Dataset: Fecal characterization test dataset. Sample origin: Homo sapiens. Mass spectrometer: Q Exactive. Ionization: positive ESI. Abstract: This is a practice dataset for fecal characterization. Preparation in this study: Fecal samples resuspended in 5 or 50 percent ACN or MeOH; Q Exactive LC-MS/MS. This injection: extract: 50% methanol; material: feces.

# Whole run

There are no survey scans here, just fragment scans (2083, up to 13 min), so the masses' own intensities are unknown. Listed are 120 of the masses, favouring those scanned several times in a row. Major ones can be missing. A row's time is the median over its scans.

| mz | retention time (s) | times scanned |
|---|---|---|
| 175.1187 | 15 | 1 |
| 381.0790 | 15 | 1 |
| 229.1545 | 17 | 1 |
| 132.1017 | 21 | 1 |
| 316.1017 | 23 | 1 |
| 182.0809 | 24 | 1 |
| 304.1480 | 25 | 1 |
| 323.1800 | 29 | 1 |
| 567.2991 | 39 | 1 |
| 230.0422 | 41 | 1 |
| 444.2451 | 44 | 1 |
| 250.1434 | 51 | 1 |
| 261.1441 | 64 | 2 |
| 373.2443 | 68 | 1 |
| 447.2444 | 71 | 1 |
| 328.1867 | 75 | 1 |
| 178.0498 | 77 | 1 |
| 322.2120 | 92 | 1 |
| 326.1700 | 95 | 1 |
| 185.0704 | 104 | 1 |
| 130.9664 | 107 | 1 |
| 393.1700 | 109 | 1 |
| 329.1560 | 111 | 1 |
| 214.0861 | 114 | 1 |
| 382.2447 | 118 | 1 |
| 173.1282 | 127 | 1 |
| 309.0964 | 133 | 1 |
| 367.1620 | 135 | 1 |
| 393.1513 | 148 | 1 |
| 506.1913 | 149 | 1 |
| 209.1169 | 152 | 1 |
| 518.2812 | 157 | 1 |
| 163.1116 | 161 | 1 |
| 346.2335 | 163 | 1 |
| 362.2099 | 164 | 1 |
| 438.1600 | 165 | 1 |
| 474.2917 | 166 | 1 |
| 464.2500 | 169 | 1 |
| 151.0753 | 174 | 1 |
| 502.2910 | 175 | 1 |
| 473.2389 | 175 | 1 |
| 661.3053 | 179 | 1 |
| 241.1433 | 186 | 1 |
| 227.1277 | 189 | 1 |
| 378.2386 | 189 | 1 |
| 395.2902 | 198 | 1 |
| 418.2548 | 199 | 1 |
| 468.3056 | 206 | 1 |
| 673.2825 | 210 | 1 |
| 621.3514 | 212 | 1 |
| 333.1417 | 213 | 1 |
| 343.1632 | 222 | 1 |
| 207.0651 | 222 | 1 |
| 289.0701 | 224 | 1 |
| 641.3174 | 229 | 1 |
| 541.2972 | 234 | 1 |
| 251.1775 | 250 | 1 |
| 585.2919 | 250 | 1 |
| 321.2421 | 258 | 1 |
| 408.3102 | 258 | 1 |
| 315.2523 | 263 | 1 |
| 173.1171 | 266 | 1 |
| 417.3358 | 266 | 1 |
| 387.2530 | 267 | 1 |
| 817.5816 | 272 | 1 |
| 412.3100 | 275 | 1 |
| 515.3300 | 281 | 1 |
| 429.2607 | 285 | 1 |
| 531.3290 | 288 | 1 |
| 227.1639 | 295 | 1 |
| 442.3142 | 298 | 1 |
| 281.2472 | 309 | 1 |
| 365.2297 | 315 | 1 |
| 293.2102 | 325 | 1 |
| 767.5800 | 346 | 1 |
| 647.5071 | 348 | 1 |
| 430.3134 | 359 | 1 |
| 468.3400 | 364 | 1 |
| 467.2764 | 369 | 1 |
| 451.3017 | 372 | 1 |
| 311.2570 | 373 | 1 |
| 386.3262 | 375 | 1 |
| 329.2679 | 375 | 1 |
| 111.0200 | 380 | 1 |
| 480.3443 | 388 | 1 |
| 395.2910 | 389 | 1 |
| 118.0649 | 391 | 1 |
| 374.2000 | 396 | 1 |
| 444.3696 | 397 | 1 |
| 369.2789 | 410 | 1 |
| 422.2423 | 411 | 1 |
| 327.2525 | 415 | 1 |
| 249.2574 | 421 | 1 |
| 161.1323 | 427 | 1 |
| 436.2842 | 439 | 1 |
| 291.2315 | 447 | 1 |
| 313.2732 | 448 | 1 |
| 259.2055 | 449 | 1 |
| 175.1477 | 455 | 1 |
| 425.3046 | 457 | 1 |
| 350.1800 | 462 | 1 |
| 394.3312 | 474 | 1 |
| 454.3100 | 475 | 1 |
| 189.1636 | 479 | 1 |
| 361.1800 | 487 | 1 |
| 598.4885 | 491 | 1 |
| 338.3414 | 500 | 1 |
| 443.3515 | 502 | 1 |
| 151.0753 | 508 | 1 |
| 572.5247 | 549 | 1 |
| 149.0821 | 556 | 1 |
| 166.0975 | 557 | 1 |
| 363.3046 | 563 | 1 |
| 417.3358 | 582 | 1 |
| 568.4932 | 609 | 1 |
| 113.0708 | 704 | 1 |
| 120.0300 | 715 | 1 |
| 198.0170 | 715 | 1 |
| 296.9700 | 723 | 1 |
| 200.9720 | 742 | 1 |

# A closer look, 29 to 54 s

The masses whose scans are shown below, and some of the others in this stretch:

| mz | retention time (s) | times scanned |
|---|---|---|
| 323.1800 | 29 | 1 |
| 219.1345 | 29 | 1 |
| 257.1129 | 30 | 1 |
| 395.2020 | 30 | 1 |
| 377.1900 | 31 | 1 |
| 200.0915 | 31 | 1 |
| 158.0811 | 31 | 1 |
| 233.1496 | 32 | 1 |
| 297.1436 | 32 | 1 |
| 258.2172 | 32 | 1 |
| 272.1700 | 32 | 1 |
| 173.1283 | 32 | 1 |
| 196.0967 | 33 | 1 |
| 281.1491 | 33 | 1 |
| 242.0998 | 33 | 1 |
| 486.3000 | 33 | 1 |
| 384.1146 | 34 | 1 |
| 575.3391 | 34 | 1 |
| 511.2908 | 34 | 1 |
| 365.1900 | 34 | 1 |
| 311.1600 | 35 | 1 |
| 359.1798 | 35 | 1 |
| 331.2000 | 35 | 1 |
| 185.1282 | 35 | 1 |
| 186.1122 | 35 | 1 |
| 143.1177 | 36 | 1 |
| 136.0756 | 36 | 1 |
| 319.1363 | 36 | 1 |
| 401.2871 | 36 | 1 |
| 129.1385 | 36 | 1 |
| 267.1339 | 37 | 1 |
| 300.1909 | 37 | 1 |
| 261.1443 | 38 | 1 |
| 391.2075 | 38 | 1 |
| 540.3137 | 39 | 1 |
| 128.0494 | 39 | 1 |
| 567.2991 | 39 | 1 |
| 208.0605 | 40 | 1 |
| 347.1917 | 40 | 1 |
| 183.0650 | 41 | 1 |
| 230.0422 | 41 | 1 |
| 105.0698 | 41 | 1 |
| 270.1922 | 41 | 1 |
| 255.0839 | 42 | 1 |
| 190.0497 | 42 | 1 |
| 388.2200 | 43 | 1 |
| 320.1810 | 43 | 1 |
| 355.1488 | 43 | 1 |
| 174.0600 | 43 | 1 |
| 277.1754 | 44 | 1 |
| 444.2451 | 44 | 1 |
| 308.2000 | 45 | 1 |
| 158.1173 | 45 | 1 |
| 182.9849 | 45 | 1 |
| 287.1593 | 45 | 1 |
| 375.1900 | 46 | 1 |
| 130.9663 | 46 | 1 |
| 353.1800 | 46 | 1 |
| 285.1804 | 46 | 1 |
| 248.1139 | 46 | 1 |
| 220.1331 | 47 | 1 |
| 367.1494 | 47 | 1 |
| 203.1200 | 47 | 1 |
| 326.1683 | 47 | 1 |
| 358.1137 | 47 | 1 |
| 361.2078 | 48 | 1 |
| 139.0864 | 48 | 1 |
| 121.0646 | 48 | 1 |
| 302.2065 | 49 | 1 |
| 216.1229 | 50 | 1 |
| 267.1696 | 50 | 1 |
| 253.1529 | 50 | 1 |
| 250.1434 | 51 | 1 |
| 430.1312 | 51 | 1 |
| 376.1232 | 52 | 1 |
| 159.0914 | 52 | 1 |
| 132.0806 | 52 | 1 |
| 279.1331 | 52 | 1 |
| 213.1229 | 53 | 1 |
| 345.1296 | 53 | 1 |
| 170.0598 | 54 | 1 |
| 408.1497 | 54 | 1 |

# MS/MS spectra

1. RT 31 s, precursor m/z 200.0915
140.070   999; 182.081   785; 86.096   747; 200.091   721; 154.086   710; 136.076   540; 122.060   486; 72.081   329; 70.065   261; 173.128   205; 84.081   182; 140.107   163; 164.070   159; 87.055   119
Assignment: C9H14NO4+; most likely C9H13NO4 as [M+H]+. No structure assigned. (p = 0.73).
Assigned peaks:
- 70.065 = C4H8N+ (C5H6O4 lost)
- 72.081 = C4H10N+ (C5H4O4 lost)
- 84.081 = C5H10N+ (C4H4O4 lost)
- 86.096 = C5H12N+ (C4H2O4 lost)
- 122.060 = C7H8NO+ (C2H6O3 lost)
- 136.076 = C8H10NO+ (CH2O2 + H2O lost)
- 140.070 = C7H10NO2+ (C2H4O2 lost)
- 154.086 = C8H12NO2+ (CH2O2 lost)
- 164.070 = C9H10NO2+ (2 H2O lost)
- 182.081 = C9H12NO3+ (H2O lost)
- 200.091 = C9H14NO4+ (precursor)

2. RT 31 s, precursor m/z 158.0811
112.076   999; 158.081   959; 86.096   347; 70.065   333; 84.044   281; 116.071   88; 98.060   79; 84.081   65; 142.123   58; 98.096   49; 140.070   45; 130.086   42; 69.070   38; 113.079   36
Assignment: Ion formula C7H12NO3+; adduct and structure open. (p = 1.00). Class: Carboxylic acids and derivatives.
Assigned peaks:
- 70.065 = C4H8N+ (C3H4O3 lost)
- 84.044 = C4H6NO+ (C3H6O2 lost)
- 84.081 = C5H10N+ (C2H2O3 lost)
- 86.096 = C5H12N+ (C2O3 lost)
- 98.060 = C5H8NO+ (C2H4O2 lost)
- 112.076 = C6H10NO+ (CH2O2 lost)
- 116.071 = C5H10NO2+ (C2H2O lost)
- 130.086 = C6H12NO2+ (CO lost)
- 140.070 = C7H10NO2+ (H2O lost)
- 158.081 = C7H12NO3+ (precursor)
Chance of each structure:
- 2-(ethylamino)pentanedioic acid, CCNC(CCC(=O)O)C(=O)O as [M+H-H2O]+ 0.10
- 1-ethyl-5-oxopyrrolidine-2-carboxylic acid, CCN1C(=O)CCC1C(=O)O as [M+H]+ 0.06
- none of these 0.84

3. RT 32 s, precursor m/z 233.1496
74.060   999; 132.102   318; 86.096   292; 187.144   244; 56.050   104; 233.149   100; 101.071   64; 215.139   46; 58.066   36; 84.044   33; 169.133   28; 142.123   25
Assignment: Ion formula C10H21N2O4+; adduct and structure open. (p = 1.00). Class: Carboxylic acids and derivatives.
Assigned peaks:
- 56.050 = C3H6N+ (C7H15NO4 lost)
- 74.060 = C3H8NO+ (C7H13NO3 lost)
- 86.096 = C5H12N+ (C5H9NO4 lost)
- 101.071 = C4H9N2O+ (C6H12O3 lost)
- 132.102 = C6H14NO2+ (C4H7NO2 lost)
- 187.144 = C9H19N2O2+ (CH2O2 lost)
- 215.139 = C10H19N2O3+ (H2O lost)
- 233.149 = C10H21N2O4+ (precursor)

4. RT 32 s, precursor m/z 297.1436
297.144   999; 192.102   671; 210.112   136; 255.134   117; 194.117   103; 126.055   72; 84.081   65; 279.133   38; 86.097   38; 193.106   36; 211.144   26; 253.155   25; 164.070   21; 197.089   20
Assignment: C14H21N2O5+; most likely C14H20N2O5 as [M+H]+. No structure assigned. (p = 0.86). Class: Carboxylic acids and derivatives.
Assigned peaks:
- 84.081 = C5H10N+
- 86.097 = C5H12N+
- 126.055 = C6H8NO2+ (C8H13NO3 lost)
- 192.102 = C11H14NO2+ (C3H7NO3 lost)
- 194.117 = C11H16NO2+ (C3H5NO3 lost)
- 210.112 = C11H16NO3+ (C3H5NO2 lost)
- 255.134 = C12H19N2O4+ (C2H2O lost)
- 279.133 = C14H19N2O4+ (H2O lost)
- 297.144 = C14H21N2O5+ (precursor)
Chance of each structure for C14H20N2O5 [M+H]+:
- CC(=O)NC(CCCCn1cc(O)c(=O)cc1C)C(=O)O (in silico) 0.10
- CC(=O)NC(CCCCn1ccc(=O)c(O)c1C)C(=O)O (in silico) 0.05
- CC(=O)NC(CCCCNCC(=O)c1ccco1)C(=O)O (in silico) 0.03
- none of these 0.82

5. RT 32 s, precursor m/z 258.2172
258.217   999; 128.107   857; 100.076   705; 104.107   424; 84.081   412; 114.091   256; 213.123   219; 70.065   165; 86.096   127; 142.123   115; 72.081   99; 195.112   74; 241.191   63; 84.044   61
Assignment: C13H28N3O2+; most likely C13H27N3O2 as [M+H]+. No structure assigned. (p = 0.82).
Assigned peaks:
- 70.065 = C4H8N+ (C9H20N2O2 lost)
- 72.081 = C4H10N+ (C9H18N2O2 lost)
- 84.044 = C4H6NO+ (C9H22N2O lost)
- 84.081 = C5H10N+ (C8H18N2O2 lost)
- 86.096 = C5H12N+ (C8H16N2O2 lost)
- 100.076 = C5H10NO+ (C8H18N2O lost)
- 104.107 = C5H14NO+ (C8H14N2O lost)
- 114.091 = C6H12NO+ (C7H16N2O lost)
- 128.107 = C7H14NO+ (C6H14N2O lost)
- 142.123 = C8H16NO+ (C5H12N2O lost)
- 241.191 = C13H25N2O2+ (NH3 lost)
- 258.217 = C13H28N3O2+ (precursor)
Chance of each structure for C13H27N3O2 [M+H]+:
- CCCC(=O)NCCCCNCCCNC(C)=O (in silico) 0.12
- CCCC(=O)NCCCNCCCCNC(C)=O (in silico) 0.07
- none of these 0.81

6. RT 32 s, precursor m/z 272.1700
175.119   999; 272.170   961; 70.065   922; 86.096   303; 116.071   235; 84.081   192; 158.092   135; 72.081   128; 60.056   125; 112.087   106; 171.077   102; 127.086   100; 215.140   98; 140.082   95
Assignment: C11H21N5O3, [M+H]+: Prolylarginine or an isomer (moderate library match). C1CCNC1C(=O)NC(CCCNC(=N)N)C(=O)O. Belongs to Organic acids and derivatives > Carboxylic acids and derivatives.
Assigned peaks:
- 70.065 = C4H8N+
- 72.081 = C4H10N+
- 84.081 = C5H10N+ (C6H12N4O3 lost)
- 112.087 = C5H10N3+ (C6H12N2O3 lost)
- 116.071 = C5H10NO2+ (C6H12N4O lost)
- 140.082 = C6H10N3O+ (C5H12N2O2 lost)
- 158.092 = C6H12N3O2+ (C5H10N2O lost)
- 175.119 = C6H15N4O2+ (C5H7NO lost)
- 272.170 = C11H22N5O3+ (precursor)

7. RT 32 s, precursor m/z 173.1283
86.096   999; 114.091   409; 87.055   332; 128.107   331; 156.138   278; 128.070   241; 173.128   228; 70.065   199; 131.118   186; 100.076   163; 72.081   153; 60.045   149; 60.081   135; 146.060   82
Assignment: Ion formula C8H17N2O2+; adduct and structure open. (p = 0.99). Class: Carboxylic acids and derivatives. Possibly formed in the source.
Assigned peaks:
- 60.045 = C2H6NO+ (C6H11NO lost)
- 60.081 = C3H10N+ (C5H7NO2 lost)
- 70.065 = C4H8N+ (C4H9NO2 lost)
- 72.081 = C4H10N+ (C4H7NO2 lost)
- 86.096 = C5H12N+ (C3H5NO2 lost)
- 87.055 = C3H7N2O+ (C5H10O lost)
- 100.076 = C5H10NO+ (C3H7NO lost)
- 114.091 = C6H12NO+ (C2H5NO lost)
- 128.070 = C6H10NO2+ (C2H7N lost)
- 128.107 = C7H14NO+ (CH3NO lost)
- 131.118 = C6H15N2O+ (C2H2O lost)
- 173.128 = C8H17N2O2+ (precursor)

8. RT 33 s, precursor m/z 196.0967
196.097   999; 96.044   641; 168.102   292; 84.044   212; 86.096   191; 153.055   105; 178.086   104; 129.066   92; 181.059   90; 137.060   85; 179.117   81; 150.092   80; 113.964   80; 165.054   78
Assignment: Ion formula C10H14NO3+; adduct and structure open. (p = 0.98).
Assigned peaks:
- 84.044 = C4H6NO+ (C6H8O2 lost)
- 96.044 = C5H6NO+ (C5H8O2 lost)
- 137.060 = C8H9O2+ (C2H5NO lost)
- 150.092 = C9H12NO+ (CH2O2 lost)
- 153.055 = C8H9O3+ (C2H5N lost)
- 165.054 = C9H9O3+ (CH5N lost)
- 168.102 = C9H14NO2+ (CO lost)
- 178.086 = C10H12NO2+ (H2O lost)
- 196.097 = C10H14NO3+ (precursor)
Chance of each structure for C10H13NO3 [M+H]+:
- Formoxazine, CC(C)C1Cn2ccc(O)c2C(=O)O1 0.24
- N-Acetyldopamine, CC(=O)NCCc1ccc(O)c(O)c1 0.06
- none of these 0.70

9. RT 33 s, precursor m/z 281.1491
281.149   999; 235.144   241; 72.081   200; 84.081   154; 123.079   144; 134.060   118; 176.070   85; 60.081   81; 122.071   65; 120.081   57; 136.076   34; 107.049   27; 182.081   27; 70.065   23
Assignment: Ion formula C14H21N2O4+; adduct and structure open. (p = 0.98).
Assigned peaks:
- 60.081 = C3H10N+
- 70.065 = C4H8N+
- 72.081 = C4H10N+
- 84.081 = C5H10N+ (C9H11NO4 lost)
- 107.049 = C7H7O+ (C7H14N2O3 lost)
- 120.081 = C8H10N+ (C6H11NO4 lost)
- 134.060 = C8H8NO+ (C6H13NO3 lost)
- 136.076 = C8H10NO+ (C6H11NO3 lost)
- 176.070 = C10H10NO2+ (C4H11NO2 lost)
- 182.081 = C9H12NO3+ (C5H9NO lost)
- 235.144 = C13H19N2O2+ (CH2O2 lost)
- 281.149 = C14H21N2O4+ (precursor)

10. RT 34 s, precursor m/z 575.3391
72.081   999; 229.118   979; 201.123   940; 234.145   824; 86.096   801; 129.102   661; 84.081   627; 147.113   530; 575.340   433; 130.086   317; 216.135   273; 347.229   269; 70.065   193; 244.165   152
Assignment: C25H47N6O9+; most likely C25H46N6O9 as [M+H]+. No structure assigned. (p = 1.00).
Assigned peaks:
- 70.065 = C4H8N+
- 72.081 = C4H10N+
- 84.081 = C5H10N+
- 86.096 = C5H12N+
- 129.102 = C6H13N2O+
- 130.086 = C6H12NO2+
- 147.113 = C6H15N2O2+
- 201.123 = C9H17N2O3+
- 216.135 = C9H18N3O3+
- 229.118 = C10H17N2O4+
- 234.145 = C9H20N3O4+
- 244.165 = C11H22N3O3+
- 347.229 = C15H31N4O5+
- 575.340 = C25H47N6O9+ (precursor)
Chance of each structure for C25H46N6O9 [M+H]+:
- CCC(C)C(NC(=O)C(CCC(=O)O)NC(=O)C(N)C(C)C)C(=O)NC(CO)C(=O)NC(CCCCN)C(=O)O (in silico) 0.13
- none of these 0.87

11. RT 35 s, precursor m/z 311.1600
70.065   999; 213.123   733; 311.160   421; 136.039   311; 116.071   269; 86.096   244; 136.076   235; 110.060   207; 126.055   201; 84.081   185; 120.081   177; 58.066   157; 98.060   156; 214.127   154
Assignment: Best ion formula, uncertain: C15H23N2O5+. (p = 0.61).
Assigned peaks:
- 58.066 = C3H8N+
- 70.065 = C4H8N+
- 84.081 = C5H10N+
- 86.096 = C5H12N+
- 98.060 = C5H8NO+
- 110.060 = C6H8NO+
- 116.071 = C5H10NO2+ (C10H13NO3 lost)
- 120.081 = C8H10N+ (C7H13NO5 lost)
- 126.055 = C6H8NO2+ (C9H15NO3 lost)
- 136.039 = C7H6NO2+ (C8H17NO3 lost)
- 136.076 = C8H10NO+ (C7H13NO4 lost)
- 213.123 = C10H17N2O3+ (C5H6O2 lost)
- 311.160 = C15H23N2O5+ (precursor)

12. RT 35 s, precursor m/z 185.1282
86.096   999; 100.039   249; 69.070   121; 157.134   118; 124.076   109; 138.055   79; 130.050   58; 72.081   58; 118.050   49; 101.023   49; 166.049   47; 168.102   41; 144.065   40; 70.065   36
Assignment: Ion formula C9H17N2O2+; adduct and structure open. (p = 0.99). Class: Carboxylic acids and derivatives.
Assigned peaks:
- 69.070 = C5H9+ (C4H8N2O2 lost)
- 72.081 = C4H10N+ (C5H7NO2 lost)
- 86.096 = C5H12N+ (C4H5NO2 lost)
- 100.039 = C4H6NO2+ (C5H11N lost)
- 124.076 = C7H10NO+ (C2H7NO lost)
- 157.134 = C8H17N2O+ (CO lost)
- 168.102 = C9H14NO2+ (NH3 lost)

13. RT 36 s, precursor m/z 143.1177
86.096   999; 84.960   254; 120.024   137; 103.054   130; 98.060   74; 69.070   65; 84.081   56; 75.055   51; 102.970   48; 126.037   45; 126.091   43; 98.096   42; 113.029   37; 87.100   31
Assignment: C7H15N2O+; most likely C7H14N2O as [M+H]+. No structure assigned. (p = 0.90). Class: Carboxylic acids and derivatives.
Assigned peaks:
- 69.070 = C5H9+ (C2H6N2O lost)
- 75.055 = C2H7N2O+ (C5H8 lost)
- 84.081 = C5H10N+ (C2H5NO lost)
- 86.096 = C5H12N+ (C2H3NO lost)
- 98.060 = C5H8NO+ (C2H7N lost)
- 98.096 = C6H12N+ (CH3NO lost)
- 126.091 = C7H12NO+ (NH3 lost)

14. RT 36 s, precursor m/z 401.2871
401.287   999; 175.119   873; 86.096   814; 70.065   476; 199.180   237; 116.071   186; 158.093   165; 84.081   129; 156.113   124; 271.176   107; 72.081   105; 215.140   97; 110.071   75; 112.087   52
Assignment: [M+H]+ of C18H36N6O4: isoleucylleucylarginine, CCC(C)C(N)C(=O)NC(CC(C)C)C(=O)NC(CCCN=C(N)N)C(=O)O, or an isomer much like it. (p = 0.97). Class: Polypeptides.
Assigned peaks:
- 70.065 = C4H8N+
- 72.081 = C4H10N+
- 84.081 = C5H10N+
- 86.096 = C5H12N+
- 110.071 = C5H8N3+
- 112.087 = C5H10N3+
- 116.071 = C5H10NO2+
- 156.113 = C7H14N3O+
- 158.093 = C6H12N3O2+
- 175.119 = C6H15N4O2+
- 199.180 = C11H23N2O+
- 215.140 = C10H19N2O3+ (C8H18N4O lost)
- 271.176 = C12H23N4O3+ (C6H14N2O lost)
- 401.287 = C18H37N6O4+ (precursor)

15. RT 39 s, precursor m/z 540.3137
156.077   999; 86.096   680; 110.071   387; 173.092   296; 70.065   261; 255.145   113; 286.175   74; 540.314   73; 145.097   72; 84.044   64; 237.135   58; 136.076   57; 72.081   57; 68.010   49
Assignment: Small ions: 173.092 C7H13N2O3+, 156.077 C6H10N3O2+, 145.097 C6H13N2O2+, 136.076 C8H10NO+, 110.071 C5H8N3+, 86.096 C5H12N+, 84.044 C4H6NO+, 72.081 C4H10N+, 70.065 C4H8N+. Possible markers: 110.071 (histidine immonium), 86.096 (leucine or isoleucine immonium), 70.065 (proline immonium).

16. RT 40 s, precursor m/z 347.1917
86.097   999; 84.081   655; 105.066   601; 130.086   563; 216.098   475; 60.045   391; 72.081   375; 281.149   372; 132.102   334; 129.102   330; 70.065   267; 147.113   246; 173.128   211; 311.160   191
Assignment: Tentatively Ser-Gln-Ile, CCC(C)C(NC(=O)C(CCC(N)=O)NC(=O)C(N)CO)C(=O)O or a related isomer (C14H26N4O6, [M+H]+). (p = 0.52). Class: Carboxylic acids and derivatives.
Assigned peaks:
- 60.045 = C2H6NO+
- 70.065 = C4H8N+
- 72.081 = C4H10N+
- 84.081 = C5H10N+
- 86.097 = C5H12N+
- 105.066 = C3H9N2O2+
- 129.102 = C6H13N2O+
- 130.086 = C6H12NO2+
- 132.102 = C6H14NO2+
- 147.113 = C6H15N2O2+
- 173.128 = C8H17N2O2+ (C6H10N2O4 lost)
- 216.098 = C8H14N3O4+ (C6H13NO2 lost)
Chance of each structure for C14H26N4O6 [M+H]+:
- Ser-Gln-Ile, CCC(C)C(NC(=O)C(CCC(N)=O)NC(=O)C(N)CO)C(=O)O 0.13
- Ser-Gln-Leu, CC(C)CC(NC(=O)C(CCC(N)=O)NC(=O)C(N)CO)C(=O)O 0.10
- none of these 0.77

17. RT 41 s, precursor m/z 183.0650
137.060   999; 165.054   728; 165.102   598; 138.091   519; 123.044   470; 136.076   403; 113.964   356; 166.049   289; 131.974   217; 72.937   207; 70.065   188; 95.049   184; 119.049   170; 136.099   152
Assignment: Losses from the precursor: H2O to 165.054, CH2O2 to 137.060, C2H4O2 to 123.044, CH2O2 + H2O to 119.049. Small ions: 123.044 C7H7O2+, 95.049 C6H7O+.

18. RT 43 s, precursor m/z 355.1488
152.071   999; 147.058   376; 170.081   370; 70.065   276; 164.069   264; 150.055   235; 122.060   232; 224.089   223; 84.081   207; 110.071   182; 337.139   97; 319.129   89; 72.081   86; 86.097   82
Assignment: C16H23N2O7+; most likely C16H22N2O7 as [M+H]+. No structure assigned. (p = 0.79).
Assigned peaks:
- 70.065 = C4H8N+
- 72.081 = C4H10N+
- 84.081 = C5H10N+
- 86.097 = C5H12N+
- 122.060 = C7H8NO+
- 150.055 = C8H8NO2+
- 152.071 = C8H10NO2+
- 170.081 = C8H12NO3+ (C8H11NO4 lost)
- 319.129 = C16H19N2O5+ (2 H2O lost)
- 337.139 = C16H21N2O6+ (H2O lost)

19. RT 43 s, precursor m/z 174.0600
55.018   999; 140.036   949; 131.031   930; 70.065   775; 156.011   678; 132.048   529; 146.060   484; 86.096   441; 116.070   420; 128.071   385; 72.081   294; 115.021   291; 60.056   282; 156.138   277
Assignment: Small ions: 128.071 C6H10NO2+, 116.070 C5H10NO2+, 86.096 C5H12N+, 72.081 C4H10N+, 70.065 C4H8N+, 55.018 C3H3O+. Possible markers: 86.096 (leucine or isoleucine immonium), 70.065 (proline immonium).

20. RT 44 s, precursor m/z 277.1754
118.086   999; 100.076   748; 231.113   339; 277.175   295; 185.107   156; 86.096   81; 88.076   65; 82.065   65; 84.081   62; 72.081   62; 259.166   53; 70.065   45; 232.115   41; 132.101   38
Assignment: C12H25N2O5+; most likely C12H24N2O5 as [M+H]+. No structure assigned. (p = 0.97). Class: Carboxylic acids and derivatives.
Assigned peaks:
- 70.065 = C4H8N+
- 72.081 = C4H10N+
- 82.065 = C5H8N+ (C7H17NO5 lost)
- 84.081 = C5H10N+ (C7H15NO5 lost)
- 86.096 = C5H12N+ (C7H13NO5 lost)
- 88.076 = C4H10NO+ (C8H15NO4 lost)
- 100.076 = C5H10NO+ (C7H15NO4 lost)
- 118.086 = C5H12NO2+ (C7H13NO3 lost)
- 277.175 = C12H25N2O5+ (precursor)

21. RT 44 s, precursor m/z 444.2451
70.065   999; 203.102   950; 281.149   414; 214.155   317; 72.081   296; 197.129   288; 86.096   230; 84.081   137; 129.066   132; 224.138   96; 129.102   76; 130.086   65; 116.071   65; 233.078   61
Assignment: C19H34N5O7+; most likely C19H33N5O7 as [M+H]+. No structure assigned. (p = 0.95). Class: Polypeptides.
Assigned peaks:
- 70.065 = C4H8N+
- 72.081 = C4H10N+
- 84.081 = C5H10N+
- 86.096 = C5H12N+
- 116.071 = C5H10NO2+
- 129.066 = C5H9N2O2+
- 129.102 = C6H13N2O+
- 130.086 = C6H12NO2+
- 197.129 = C10H17N2O2+
- 203.102 = C8H15N2O4+
- 214.155 = C10H20N3O2+

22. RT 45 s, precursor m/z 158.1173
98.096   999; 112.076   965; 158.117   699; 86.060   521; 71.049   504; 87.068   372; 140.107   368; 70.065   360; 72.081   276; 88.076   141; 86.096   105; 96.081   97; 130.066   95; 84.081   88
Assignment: Ion formula C8H16NO2+; adduct and structure open. (p = 0.99).
Assigned peaks:
- 70.065 = C4H8N+ (C4H8O2 lost)
- 71.049 = C4H7O+ (C4H9NO lost)
- 72.081 = C4H10N+ (C4H6O2 lost)
- 84.081 = C5H10N+ (C3H6O2 lost)
- 86.060 = C4H8NO+ (C4H8O lost)
- 86.096 = C5H12N+ (C3H4O2 lost)
- 88.076 = C4H10NO+ (C4H6O lost)
- 96.081 = C6H10N+ (C2H6O2 lost)
- 98.096 = C6H12N+ (C2H4O2 lost)
- 112.076 = C6H10NO+ (C2H6O lost)
- 140.107 = C8H14NO+ (H2O lost)
- 158.117 = C8H16NO2+ (precursor)

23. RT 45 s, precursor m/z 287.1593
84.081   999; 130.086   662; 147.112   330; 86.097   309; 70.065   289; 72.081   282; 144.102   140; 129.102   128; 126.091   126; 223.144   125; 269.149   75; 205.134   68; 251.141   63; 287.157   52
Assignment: C13H23N2O5+; most likely C13H22N2O5 as [M+H]+. No structure assigned. (p = 0.74). Class: Carboxylic acids and derivatives.
Assigned peaks:
- 70.065 = C4H8N+
- 72.081 = C4H10N+
- 84.081 = C5H10N+
- 86.097 = C5H12N+
- 126.091 = C7H12NO+ (C6H11NO4 lost)
- 129.102 = C6H13N2O+ (C7H10O4 lost)
- 130.086 = C6H12NO2+ (C7H11NO3 lost)
- 144.102 = C7H14NO2+ (C6H9NO3 lost)
- 147.112 = C6H15N2O2+ (C7H8O3 lost)
- 205.134 = C12H17N2O+
- 223.144 = C12H19N2O2+ (CH2O2 + H2O lost)
- 269.149 = C13H21N2O4+ (H2O lost)
- 287.157 = C13H23N2O5+ (precursor)

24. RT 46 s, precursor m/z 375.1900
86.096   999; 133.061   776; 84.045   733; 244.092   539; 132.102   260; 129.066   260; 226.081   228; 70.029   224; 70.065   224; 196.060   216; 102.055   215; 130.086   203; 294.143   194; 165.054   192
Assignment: Small ions: 132.102 C6H14NO2+, 130.086 C6H12NO2+, 129.066 C5H9N2O2+, 102.055 C4H8NO2+, 86.096 C5H12N+, 84.045 C4H6NO+, 70.065 C4H8N+, 70.029 C3H4NO+. Possible markers: 86.096 (leucine or isoleucine immonium), 84.045 (glutamate or glutamine fragment), 70.065 (proline immonium).

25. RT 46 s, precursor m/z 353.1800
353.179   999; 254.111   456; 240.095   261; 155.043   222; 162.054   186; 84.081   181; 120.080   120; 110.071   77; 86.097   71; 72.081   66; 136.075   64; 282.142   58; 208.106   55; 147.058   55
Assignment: Best ion formula, uncertain: C14H26N4NaO5+. Another ion of the same compound would help confirm this. (p = 0.71).
Assigned peaks:
- 72.081 = C4H10N+
- 84.081 = C5H10N+
- 86.097 = C5H12N+
- 110.071 = C5H8N3+
- 120.080 = C8H10N+
- 136.075 = C8H10NO+
- 155.043 = C4H8N2NaO3+ (C10H18N2O2 lost)
- 162.054 = C9H8NO2+
- 208.106 = C8H15N3NaO2+ (C6H11NO3 lost)
- 240.095 = C8H15N3NaO4+ (C6H11NO lost)
- 254.111 = C9H17N3NaO4+ (C5H9NO lost)
- 282.142 = C11H21N3NaO4+ (C3H5NO lost)
- 353.179 = C14H26N4NaO5+ (precursor)

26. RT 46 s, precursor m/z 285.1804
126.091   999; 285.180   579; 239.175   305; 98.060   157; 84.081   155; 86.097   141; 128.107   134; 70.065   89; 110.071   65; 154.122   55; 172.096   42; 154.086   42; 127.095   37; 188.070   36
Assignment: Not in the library, but it fragments like Pro-ile (CCC(C)C(NC(=O)C1CCCN1)C(=O)O) offset by +56.0262 = +C3H4O. Formula C14H24N2O4, [M+H]+. Treat the relationship as a lead only.
Assigned peaks:
- 70.065 = C4H8N+
- 84.081 = C5H10N+
- 86.097 = C5H12N+ (C9H13NO4 lost)
- 126.091 = C7H12NO+ (C7H13NO3 lost)
- 128.107 = C7H14NO+ (C7H11NO3 lost)
- 172.096 = C8H14NO3+ (C6H11NO lost)
- 239.175 = C13H23N2O2+ (CH2O2 lost)
- 285.180 = C14H25N2O4+ (precursor)

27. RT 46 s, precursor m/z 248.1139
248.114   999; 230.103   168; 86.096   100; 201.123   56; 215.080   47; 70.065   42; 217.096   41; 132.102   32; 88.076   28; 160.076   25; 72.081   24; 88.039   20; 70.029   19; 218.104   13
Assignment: Losses from the precursor: H2O to 230.103. Small ions: 132.102 C6H14NO2+, 88.076 C4H10NO+, 88.039 C3H6NO2+, 86.096 C5H12N+, 72.081 C4H10N+, 70.065 C4H8N+, 70.029 C3H4NO+. Possible markers: 86.096 (leucine or isoleucine immonium), 70.065 (proline immonium).

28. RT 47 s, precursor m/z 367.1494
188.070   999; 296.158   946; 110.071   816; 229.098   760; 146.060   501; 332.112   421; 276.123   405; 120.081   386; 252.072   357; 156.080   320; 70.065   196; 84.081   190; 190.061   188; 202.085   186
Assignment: C17H23N2O7+; most likely C17H22N2O7 as [M+H]+. No structure assigned. (p = 0.91).
Assigned peaks:
- 70.065 = C4H8N+
- 84.081 = C5H10N+
- 120.081 = C8H10N+
- 146.060 = C9H8NO+
- 156.080 = C11H10N+
- 188.070 = C11H10NO2+ (C6H13NO5 lost)
- 229.098 = C13H13N2O2+ (C4H10O5 lost)
- 276.123 = C15H18NO4+ (C2H5NO3 lost)
- 332.112 = C17H18NO6+ (H2O + NH3 lost)
Chance of each structure for C17H22N2O7 [M+H]+:
- 1-beta-D-Glucopyranosyl-L-tryptophan, NC(Cc1cn(C2OC(CO)C(O)C(O)C2O)c2ccccc12)C(=O)O 0.09
- Tryptophan 2-C-mannoside, NC(Cc1c(C2OC(CO)C(O)C(O)C2O)[nH]c2ccccc12)C(=O)O 0.06
- none of these 0.85

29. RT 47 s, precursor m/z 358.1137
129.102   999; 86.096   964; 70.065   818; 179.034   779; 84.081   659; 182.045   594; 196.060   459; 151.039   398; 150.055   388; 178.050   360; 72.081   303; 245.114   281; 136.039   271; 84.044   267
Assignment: Ion formula C15H20NO9+; adduct and structure open. (p = 0.98).
Assigned peaks:
- 70.065 = C4H8N+
- 72.081 = C4H10N+
- 84.044 = C4H6NO+
- 84.081 = C5H10N+
- 86.096 = C5H12N+
- 136.039 = C7H6NO2+
- 150.055 = C8H8NO2+
- 151.039 = C8H7O3+
- 178.050 = C9H8NO3+ (C6H12O6 lost)
- 179.034 = C9H7O4+ (C6H13NO5 lost)
- 182.045 = C8H8NO4+ (C7H12O5 lost)
- 196.060 = C9H10NO4+ (C6H10O5 lost)
Chance of each structure:
- CC(=O)OCC(O)C(OC(C)=O)C1OC(C(=O)O)=CC2OC(C)=NC21 as [M+H]+ 0.07
- CC(=O)NC1C(OC(C)=O)CC2(O)OC1C(C(O)COC(C)=O)OC2=O as [M+H-H2O]+ 0.03
- none of these 0.90

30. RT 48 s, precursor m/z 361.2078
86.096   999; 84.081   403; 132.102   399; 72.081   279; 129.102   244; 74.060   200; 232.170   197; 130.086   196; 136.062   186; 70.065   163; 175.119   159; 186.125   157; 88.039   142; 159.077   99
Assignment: C15H29N4O6+; most likely C15H28N4O6 as [M+H]+. No structure assigned. (p = 0.96).
Assigned peaks:
- 70.065 = C4H8N+
- 72.081 = C4H10N+
- 74.060 = C3H8NO+
- 84.081 = C5H10N+
- 86.096 = C5H12N+
- 88.039 = C3H6NO2+
- 129.102 = C6H13N2O+
- 130.086 = C6H12NO2+
- 132.102 = C6H14NO2+
- 159.077 = C6H11N2O3+
- 175.119 = C6H15N4O2+ (C9H14O4 lost)
- 186.125 = C8H16N3O2+ (C7H13NO4 lost)

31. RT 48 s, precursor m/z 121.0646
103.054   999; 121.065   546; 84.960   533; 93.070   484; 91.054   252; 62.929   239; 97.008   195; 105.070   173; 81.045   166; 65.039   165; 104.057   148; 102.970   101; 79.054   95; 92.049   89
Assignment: Ion formula C8H9O+; adduct and structure open. Possibly formed in the source. (p = 1.00).
Assigned peaks:
- 65.039 = C5H5+ (C3H4O lost)
- 79.054 = C6H7+ (C2H2O lost)
- 91.054 = C7H7+ (CH2O lost)
- 93.070 = C7H9+ (CO lost)
- 103.054 = C8H7+ (H2O lost)
- 121.065 = C8H9O+ (precursor)

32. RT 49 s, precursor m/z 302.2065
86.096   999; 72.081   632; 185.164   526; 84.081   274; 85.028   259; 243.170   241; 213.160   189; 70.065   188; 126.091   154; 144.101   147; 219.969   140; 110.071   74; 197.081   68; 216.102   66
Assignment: Tentatively Ile-Val-Ala, CCC(C)C(N)C(=O)NC(C(=O)NC(C)C(=O)O)C(C)C or a related isomer (C14H27N3O4, [M+H]+). (p = 0.50).
Assigned peaks:
- 70.065 = C4H8N+
- 72.081 = C4H10N+
- 84.081 = C5H10N+
- 85.028 = C4H5O2+
- 86.096 = C5H12N+
- 110.071 = C5H8N3+ (C9H20O4 lost)
- 126.091 = C7H12NO+ (C7H16N2O3 lost)
- 144.101 = C7H14NO2+ (C7H14N2O2 lost)
- 185.164 = C10H21N2O+ (C4H7NO3 lost)
- 213.160 = C11H21N2O2+ (C3H7NO2 lost)
- 243.170 = C12H23N2O3+ (C2H5NO lost)
Chance of each structure for C14H27N3O4 [M+H]+:
- Ile-Val-Ala, CCC(C)C(N)C(=O)NC(C(=O)NC(C)C(=O)O)C(C)C 0.23
- Val-Ile-Ala, CCC(C)C(NC(=O)C(N)C(C)C)C(=O)NC(C)C(=O)O 0.04
- Leu-Val-Ala, CC(C)CC(N)C(=O)NC(C(=O)NC(C)C(=O)O)C(C)C 0.03
- none of these 0.70

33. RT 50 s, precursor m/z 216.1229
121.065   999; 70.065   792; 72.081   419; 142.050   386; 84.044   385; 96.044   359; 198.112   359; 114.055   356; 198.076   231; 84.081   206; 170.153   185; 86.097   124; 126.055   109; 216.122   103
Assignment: C10H18NO4+; most likely C10H17NO4 as [M+H]+. No structure assigned. (p = 0.81).
Assigned peaks:
- 70.065 = C4H8N+ (C6H10O4 lost)
- 72.081 = C4H10N+ (C6H8O4 lost)
- 84.044 = C4H6NO+ (C6H12O3 lost)
- 84.081 = C5H10N+ (C5H8O4 lost)
- 86.097 = C5H12N+ (C5H6O4 lost)
- 96.044 = C5H6NO+ (C5H12O3 lost)
- 114.055 = C5H8NO2+ (C5H10O2 lost)
- 121.065 = C8H9O+
- 126.055 = C6H8NO2+ (C4H10O2 lost)
- 142.050 = C6H8NO3+ (C4H10O lost)
- 198.112 = C10H16NO3+ (H2O lost)
- 216.122 = C10H18NO4+ (precursor)

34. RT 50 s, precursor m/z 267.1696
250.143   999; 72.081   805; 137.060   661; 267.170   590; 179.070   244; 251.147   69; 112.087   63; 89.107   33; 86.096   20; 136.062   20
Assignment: [M+H]+ of C14H22N2O3, probably COc1cc(CCC(=O)NCCCCN)ccc1O. (p = 0.77).
Assigned peaks:
- 72.081 = C4H10N+ (piece *CCCCN)
- 137.060 = C8H9O2+ (piece *Cc1ccc(O)c(OC)c1)
- 179.070 = C10H11O3+ (piece *C(=O)CCc1ccc(O)c(OC)c1)
- 250.143 = C14H20NO3+ (NH3 lost)
- 267.170 = C14H23N2O3+ (precursor)
Chance of each structure for C14H22N2O3 [M+H]+:
- COc1cc(CCC(=O)NCCCCN)ccc1O 0.77
- none of these 0.23

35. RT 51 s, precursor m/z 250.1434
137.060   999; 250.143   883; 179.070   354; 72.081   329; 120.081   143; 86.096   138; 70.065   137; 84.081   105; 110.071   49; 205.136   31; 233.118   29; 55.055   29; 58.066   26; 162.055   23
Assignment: Appears at about the same time as scan 34, and the two masses fit one molecule, C14H22N2O3, as [M+H]+ there and [M+H-NH3]+ here. The ion is then C14H20NO3+.
Assigned peaks:
- 70.065 = C4H8N+ (C10H12O3 lost)
- 72.081 = C4H10N+ (C10H10O3 lost)
- 84.081 = C5H10N+ (C9H10O3 lost)
- 86.096 = C5H12N+ (C9H8O3 lost)
- 120.081 = C8H10N+ (C6H10O3 lost)
- 137.060 = C8H9O2+ (C6H11NO lost)
- 179.070 = C10H11O3+ (C4H9N lost)
- 250.143 = C14H20NO3+ (precursor)

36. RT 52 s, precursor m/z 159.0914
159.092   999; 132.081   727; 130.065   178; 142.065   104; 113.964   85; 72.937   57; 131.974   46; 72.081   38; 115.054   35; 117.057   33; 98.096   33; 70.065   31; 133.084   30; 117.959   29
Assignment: Ion formula C10H11N2+; adduct and structure open. (p = 0.96).
Assigned peaks:
- 70.065 = C4H8N+ (C6H3N lost)
- 115.054 = C9H7+ (CH4N2 lost)
- 130.065 = C9H8N+ (CH3N lost)
- 132.081 = C9H10N+ (HCN lost)
- 142.065 = C10H8N+ (NH3 lost)
- 159.092 = C10H11N2+ (precursor)

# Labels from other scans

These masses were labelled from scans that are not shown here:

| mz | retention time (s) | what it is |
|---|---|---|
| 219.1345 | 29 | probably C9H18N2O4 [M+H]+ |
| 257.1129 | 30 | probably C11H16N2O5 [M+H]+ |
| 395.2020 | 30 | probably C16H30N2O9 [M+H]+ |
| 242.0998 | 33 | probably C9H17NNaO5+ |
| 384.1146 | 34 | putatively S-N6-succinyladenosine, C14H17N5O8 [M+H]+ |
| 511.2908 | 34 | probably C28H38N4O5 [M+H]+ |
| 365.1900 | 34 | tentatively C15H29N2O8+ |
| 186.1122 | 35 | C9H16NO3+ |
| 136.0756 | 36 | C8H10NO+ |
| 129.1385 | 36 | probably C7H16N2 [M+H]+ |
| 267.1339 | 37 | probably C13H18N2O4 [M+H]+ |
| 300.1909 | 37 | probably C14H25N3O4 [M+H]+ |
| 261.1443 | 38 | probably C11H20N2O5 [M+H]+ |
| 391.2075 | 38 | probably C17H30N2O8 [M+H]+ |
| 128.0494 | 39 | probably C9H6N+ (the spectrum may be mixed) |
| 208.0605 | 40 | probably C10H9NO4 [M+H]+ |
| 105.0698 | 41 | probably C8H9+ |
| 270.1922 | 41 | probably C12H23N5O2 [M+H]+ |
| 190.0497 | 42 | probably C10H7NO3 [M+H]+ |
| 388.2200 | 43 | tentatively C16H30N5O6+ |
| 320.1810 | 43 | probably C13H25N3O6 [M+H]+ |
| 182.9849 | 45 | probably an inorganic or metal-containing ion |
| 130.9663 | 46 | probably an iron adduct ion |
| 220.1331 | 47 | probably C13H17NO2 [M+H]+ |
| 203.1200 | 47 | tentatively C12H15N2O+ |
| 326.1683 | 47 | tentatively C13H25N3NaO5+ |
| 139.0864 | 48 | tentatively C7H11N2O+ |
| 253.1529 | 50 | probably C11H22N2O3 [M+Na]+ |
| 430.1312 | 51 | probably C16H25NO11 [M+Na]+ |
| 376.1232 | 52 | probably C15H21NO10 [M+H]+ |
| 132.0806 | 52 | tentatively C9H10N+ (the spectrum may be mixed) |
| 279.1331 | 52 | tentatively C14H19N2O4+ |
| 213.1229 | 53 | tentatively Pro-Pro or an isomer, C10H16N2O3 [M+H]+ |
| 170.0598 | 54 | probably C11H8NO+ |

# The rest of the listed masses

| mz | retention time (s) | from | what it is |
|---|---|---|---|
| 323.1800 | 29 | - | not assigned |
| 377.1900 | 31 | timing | probably [M+H-H2O]+ of the molecule that gives 395.2020 (C16H30N2O9) |
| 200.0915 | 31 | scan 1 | probably C9H13NO4 [M+H]+ |
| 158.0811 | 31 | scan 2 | C7H12NO3+ |
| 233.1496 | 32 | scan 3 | C10H21N2O4+ |
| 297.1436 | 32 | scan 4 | probably C14H20N2O5 [M+H]+ |
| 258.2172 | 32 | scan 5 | probably C13H27N3O2 [M+H]+ |
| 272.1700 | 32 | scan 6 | tentatively Prolylarginine or an isomer, C11H21N5O3 [M+H]+ |
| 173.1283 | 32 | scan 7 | C8H17N2O2+ |
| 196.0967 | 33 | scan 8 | C10H14NO3+ |
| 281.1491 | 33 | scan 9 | C14H21N2O4+ |
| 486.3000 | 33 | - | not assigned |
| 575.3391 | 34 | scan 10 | probably C25H46N6O9 [M+H]+ |
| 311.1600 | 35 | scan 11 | tentatively C15H23N2O5+ |
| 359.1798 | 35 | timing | probably [M+H-2H2O]+ of the molecule that gives 395.2020 (C16H30N2O9) |
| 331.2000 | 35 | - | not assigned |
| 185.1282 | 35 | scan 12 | C9H17N2O2+ |
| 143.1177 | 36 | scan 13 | probably C7H14N2O [M+H]+ |
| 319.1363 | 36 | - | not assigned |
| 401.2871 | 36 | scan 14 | isoleucylleucylarginine or an isomer, C18H36N6O4 [M+H]+ |
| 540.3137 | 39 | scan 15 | not assigned |
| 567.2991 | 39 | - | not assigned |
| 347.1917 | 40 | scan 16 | tentatively Ser-Gln-Ile or an isomer, C14H26N4O6 [M+H]+ |
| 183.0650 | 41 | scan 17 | not assigned |
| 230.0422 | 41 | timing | probably [M+Na]+ of the molecule that gives 208.0605 (C10H9NO4) |
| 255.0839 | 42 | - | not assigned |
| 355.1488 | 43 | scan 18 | probably C16H22N2O7 [M+H]+ |
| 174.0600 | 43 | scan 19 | not assigned |
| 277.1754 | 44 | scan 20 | probably C12H24N2O5 [M+H]+ |
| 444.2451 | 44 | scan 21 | probably C19H33N5O7 [M+H]+ |
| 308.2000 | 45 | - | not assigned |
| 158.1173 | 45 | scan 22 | C8H16NO2+ |
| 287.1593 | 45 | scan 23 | probably C13H22N2O5 [M+H]+ |
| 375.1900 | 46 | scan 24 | not assigned |
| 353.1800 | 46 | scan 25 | tentatively C14H26N4NaO5+ |
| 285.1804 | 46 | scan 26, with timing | probably [M+H-NH3]+ of the molecule that gives 302.2065 (tentatively Ile-Val-Ala or an isomer) |
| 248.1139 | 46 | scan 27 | not assigned |
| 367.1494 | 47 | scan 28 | probably C17H22N2O7 [M+H]+ |
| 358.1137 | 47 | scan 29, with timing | probably [M+H-H2O]+ of the molecule that gives 376.1232 (C15H21NO10) |
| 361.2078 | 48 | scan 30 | probably C15H28N4O6 [M+H]+ |
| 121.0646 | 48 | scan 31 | C8H9O+ |
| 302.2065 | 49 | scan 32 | tentatively Ile-Val-Ala or an isomer, C14H27N3O4 [M+H]+ |
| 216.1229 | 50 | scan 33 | probably C10H17NO4 [M+H]+ |
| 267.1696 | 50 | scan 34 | likely COc1cc(CCC(=O)NCCCCN)ccc1O, C14H22N2O3 [M+H]+ |
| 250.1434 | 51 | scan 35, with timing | probably [M+H-NH3]+ of the molecule that gives 267.1696 (likely COc1cc(CCC(=O)NCCCCN)ccc1O) |
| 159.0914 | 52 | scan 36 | C10H11N2+ |
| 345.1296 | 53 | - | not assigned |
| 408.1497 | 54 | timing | probably [M+H]+ of the molecule that gives 430.1312 (C16H25NO11) |

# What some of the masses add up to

- At 30 s, 3 masses probably come from one molecule, C16H30N2O9: 395.2020 [M+H]+, 377.1900 [M+H-H2O]+ and 359.1798 [M+H-2H2O]+.
- At 40 s, 2 masses probably come from one molecule, C10H9NO4: 208.0605 [M+H]+ and 230.0422 [M+Na]+.
- At 49 s, 2 masses probably come from one molecule, tentatively Ile-Val-Ala or an isomer (C14H27N3O4): 302.2065 [M+H]+ and 285.1804 [M+H-NH3]+.
- At 50 s, 2 masses probably come from one molecule, likely COc1cc(CCC(=O)NCCCCN)ccc1O (C14H22N2O3): 267.1696 [M+H]+ and 250.1434 [M+H-NH3]+.
- At 51 s, 2 masses probably come from one molecule, C16H25NO11: 430.1312 [M+Na]+ and 408.1497 [M+H]+.
- At 52 s, 2 masses probably come from one molecule, C15H21NO10: 376.1232 [M+H]+ and 358.1137 [M+H-H2O]+.